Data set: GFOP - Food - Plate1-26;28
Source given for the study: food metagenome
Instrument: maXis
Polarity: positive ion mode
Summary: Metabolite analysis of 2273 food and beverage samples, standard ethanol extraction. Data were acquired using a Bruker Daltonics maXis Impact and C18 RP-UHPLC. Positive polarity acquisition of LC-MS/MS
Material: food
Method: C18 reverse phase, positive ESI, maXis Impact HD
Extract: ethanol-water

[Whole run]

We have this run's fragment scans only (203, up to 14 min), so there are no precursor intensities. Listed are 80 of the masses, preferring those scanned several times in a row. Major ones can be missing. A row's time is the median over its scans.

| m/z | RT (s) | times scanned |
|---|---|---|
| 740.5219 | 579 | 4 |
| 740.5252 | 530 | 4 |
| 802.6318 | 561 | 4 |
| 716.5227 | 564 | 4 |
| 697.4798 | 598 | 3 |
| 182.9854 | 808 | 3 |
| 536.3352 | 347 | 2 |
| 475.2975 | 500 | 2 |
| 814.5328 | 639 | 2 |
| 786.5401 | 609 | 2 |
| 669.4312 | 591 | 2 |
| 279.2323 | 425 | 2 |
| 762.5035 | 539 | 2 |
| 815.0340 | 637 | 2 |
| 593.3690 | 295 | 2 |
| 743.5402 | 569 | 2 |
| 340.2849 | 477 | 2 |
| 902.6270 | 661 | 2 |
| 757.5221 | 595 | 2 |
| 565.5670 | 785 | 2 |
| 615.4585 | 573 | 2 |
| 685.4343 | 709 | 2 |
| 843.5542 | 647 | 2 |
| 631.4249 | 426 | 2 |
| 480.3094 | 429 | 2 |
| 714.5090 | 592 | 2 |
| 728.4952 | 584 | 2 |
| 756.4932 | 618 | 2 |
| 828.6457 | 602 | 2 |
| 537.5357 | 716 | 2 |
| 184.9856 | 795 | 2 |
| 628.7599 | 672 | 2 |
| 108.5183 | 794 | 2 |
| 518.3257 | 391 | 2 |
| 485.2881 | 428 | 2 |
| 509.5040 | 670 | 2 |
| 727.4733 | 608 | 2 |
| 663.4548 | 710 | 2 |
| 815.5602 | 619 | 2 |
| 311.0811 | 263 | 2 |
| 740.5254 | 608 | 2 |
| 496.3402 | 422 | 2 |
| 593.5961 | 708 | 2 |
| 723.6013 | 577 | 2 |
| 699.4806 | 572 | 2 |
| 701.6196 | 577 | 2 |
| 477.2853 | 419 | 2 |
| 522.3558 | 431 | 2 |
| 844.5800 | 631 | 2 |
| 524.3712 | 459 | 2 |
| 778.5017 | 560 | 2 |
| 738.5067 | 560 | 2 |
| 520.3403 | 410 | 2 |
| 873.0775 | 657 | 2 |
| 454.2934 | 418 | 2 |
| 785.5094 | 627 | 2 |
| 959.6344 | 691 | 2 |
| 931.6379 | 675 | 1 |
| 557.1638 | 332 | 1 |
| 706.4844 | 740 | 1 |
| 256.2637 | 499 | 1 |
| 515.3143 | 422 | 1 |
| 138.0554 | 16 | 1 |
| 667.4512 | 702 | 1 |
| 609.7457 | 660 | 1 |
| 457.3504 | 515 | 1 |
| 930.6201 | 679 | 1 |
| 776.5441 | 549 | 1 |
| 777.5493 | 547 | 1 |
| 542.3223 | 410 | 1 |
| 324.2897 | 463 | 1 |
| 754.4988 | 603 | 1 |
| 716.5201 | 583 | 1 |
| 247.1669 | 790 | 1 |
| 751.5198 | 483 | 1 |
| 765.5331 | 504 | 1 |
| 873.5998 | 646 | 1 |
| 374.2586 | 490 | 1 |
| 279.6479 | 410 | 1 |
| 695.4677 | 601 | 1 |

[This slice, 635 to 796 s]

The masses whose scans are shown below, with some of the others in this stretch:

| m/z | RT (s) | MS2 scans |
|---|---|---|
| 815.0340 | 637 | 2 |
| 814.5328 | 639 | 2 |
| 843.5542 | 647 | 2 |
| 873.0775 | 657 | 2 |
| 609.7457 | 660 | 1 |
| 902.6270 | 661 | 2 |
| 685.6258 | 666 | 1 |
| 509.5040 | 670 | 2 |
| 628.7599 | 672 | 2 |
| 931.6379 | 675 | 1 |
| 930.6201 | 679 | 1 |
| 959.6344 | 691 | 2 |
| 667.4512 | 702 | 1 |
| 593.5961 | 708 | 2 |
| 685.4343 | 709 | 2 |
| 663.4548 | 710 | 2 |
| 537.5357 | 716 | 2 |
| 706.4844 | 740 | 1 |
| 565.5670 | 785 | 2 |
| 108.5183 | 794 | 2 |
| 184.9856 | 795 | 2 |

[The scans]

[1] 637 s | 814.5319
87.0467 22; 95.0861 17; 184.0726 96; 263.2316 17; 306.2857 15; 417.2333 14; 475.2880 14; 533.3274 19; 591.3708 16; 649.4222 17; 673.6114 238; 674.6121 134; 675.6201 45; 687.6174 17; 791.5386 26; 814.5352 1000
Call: Best ion formula, uncertain: C45H78NNaO8P+. This ion alone may not settle the call.

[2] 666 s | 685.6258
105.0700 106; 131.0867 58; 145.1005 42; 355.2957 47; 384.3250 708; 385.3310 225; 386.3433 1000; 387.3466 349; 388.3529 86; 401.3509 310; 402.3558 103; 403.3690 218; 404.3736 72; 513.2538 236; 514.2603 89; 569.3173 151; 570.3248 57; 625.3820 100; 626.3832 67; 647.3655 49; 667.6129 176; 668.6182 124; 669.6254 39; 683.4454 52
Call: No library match. No formula scored well. Small ions: 131.0867 C10H11+, 105.0700 C8H9+.

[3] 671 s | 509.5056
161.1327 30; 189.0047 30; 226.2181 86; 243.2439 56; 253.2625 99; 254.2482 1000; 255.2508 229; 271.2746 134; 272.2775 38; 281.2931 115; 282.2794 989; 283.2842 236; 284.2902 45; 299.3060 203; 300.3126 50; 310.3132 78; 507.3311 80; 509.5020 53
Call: Tentatively N-[2-(tetradecanoylamino)ethyl]hexadecanamide, CCCCCCCCCCCCCCCC(=O)NCCNC(=O)CCCCCCCCCCCCC or a related isomer (C32H64N2O2, [M+H]+). (p = 0.50).
Fragment ions: m/z 226.2181 C14H28NO+; m/z 243.2439 C14H31N2O+; m/z 254.2482 C16H32NO+; m/z 271.2746 C16H35N2O+; m/z 282.2794 C18H36NO+; m/z 299.3060 C18H39N2O+; m/z 310.3132 C20H40NO+ (C12H25NO lost); m/z 509.5020 C32H65N2O2+ precursor

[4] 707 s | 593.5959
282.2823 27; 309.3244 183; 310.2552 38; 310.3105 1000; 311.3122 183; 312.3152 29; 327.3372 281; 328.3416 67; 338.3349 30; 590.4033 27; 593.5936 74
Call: Likely CCCCCCCCCCCCCCCCCC(=O)NCCNC(=O)CCCCCCCCCCCCCCCCC or a close isomer (C38H76N2O2, [M+H]+). (p = 0.75). Likely class: Fatty Acyls.
Fragment ions: m/z 310.3105 C20H40NO+; m/z 327.3372 C20H43N2O+

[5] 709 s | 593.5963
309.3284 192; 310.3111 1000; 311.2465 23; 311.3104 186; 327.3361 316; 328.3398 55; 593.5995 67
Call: Likely CCCCCCCCCCCCCCCCCC(=O)NCCNC(=O)CCCCCCCCCCCCCCCCC or a close isomer (C38H76N2O2, [M+H]+). (p = 0.75).
Fragment ions: m/z 309.3284 C20H41N2+; m/z 310.3111 C20H40NO+; m/z 593.5995 C38H77N2O2+ precursor

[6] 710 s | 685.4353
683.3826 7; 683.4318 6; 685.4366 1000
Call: Composition C42H63NaO4P+; not identified further. This ion alone may not settle the call.

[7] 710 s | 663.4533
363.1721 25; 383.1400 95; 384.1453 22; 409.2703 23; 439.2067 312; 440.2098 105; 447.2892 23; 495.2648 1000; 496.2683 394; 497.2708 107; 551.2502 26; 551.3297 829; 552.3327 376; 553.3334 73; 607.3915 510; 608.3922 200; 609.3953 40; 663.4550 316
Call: [M+H]+, C42H63O4P, CC(C)(C)c1ccc(OP(=O)(Oc2ccc(C(C)(C)C)cc2C(C)(C)C)Oc2ccc(C(C)(C)C)cc2C(C)(C)C)c(C(C)(C)C)c1, Tris(2,4-di-tert-butylphenyl)phosphate [level 2].
Fragment ions: m/z 439.2067 C26H32O4P+; m/z 551.3297 C34H48O4P+ (C8H16 lost); m/z 607.3915 C38H56O4P+ (C4H8 lost); m/z 663.4550 C42H64O4P+ precursor

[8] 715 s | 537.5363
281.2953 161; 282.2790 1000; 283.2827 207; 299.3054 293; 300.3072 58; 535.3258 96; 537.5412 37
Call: Composition C34H69N2O2+; not identified further. This scan alone may not settle the call.

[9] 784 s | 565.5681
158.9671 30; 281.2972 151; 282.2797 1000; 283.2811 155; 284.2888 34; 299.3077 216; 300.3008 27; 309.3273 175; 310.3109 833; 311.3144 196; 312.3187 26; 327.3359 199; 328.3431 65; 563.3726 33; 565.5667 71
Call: Tentatively N-[2-(hexadecanoylamino)ethyl]octadecanamide, CCCCCCCCCCCCCCCCCC(=O)NCCNC(=O)CCCCCCCCCCCCCCC or a related isomer (C36H72N2O2, [M+H]+). (p = 0.64).
Fragment ions: m/z 281.2972 C18H37N2+; m/z 282.2797 C18H36NO+; m/z 299.3077 C18H39N2O+; m/z 309.3273 C20H41N2+; m/z 310.3109 C20H40NO+; m/z 565.5667 C36H73N2O2+ precursor

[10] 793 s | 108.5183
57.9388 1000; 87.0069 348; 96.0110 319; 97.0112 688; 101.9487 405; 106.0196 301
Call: Reads as inorganic or metal-containing ion. This scan alone may not settle the call. (p = 0.77)

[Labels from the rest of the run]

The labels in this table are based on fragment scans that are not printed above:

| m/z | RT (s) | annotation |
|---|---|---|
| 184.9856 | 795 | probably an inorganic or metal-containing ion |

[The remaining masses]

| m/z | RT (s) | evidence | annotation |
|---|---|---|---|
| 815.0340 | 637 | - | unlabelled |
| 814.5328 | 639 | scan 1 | tentatively C45H78NNaO8P+ |
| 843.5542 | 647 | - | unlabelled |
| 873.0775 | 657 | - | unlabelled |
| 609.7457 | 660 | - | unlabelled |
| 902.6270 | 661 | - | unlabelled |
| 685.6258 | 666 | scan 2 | unlabelled |
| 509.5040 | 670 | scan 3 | tentatively N-[2-(tetradecanoylamino)ethyl]hexadecanamide or an isomer, C32H64N2O2 [M+H]+, usually a lab contaminant |
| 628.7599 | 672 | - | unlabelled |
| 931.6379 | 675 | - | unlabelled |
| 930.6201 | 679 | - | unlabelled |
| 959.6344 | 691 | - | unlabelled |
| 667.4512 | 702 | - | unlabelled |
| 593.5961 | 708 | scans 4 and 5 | likely CCCCCCCCCCCCCCCCCC(=O)NCCNC(=O)CCCCCCCCCCCCCCCCC or an isomer, C38H76N2O2 [M+H]+, usually a lab contaminant |
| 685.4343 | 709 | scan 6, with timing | probably [M+Na]+ of the molecule that gives 663.4548 (putatively Tris(2,4-di-tert-butylphenyl)phosphate), usually a lab contaminant |
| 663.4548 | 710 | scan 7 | putatively Tris(2,4-di-tert-butylphenyl)phosphate, C42H63O4P [M+H]+, usually a lab contaminant |
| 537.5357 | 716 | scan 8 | probably C34H69N2O2+ |
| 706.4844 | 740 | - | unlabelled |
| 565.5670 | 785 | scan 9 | tentatively N-[2-(hexadecanoylamino)ethyl]octadecanamide or an isomer, C36H72N2O2 [M+H]+, usually a lab contaminant |
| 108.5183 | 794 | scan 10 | probably an inorganic or metal-containing ion |

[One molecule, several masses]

- At 710 s, 2 masses probably come from one molecule, putatively Tris(2,4-di-tert-butylphenyl)phosphate (C42H63O4P), usually a lab contaminant: 663.4548 [M+H]+ and 685.4343 [M+Na]+.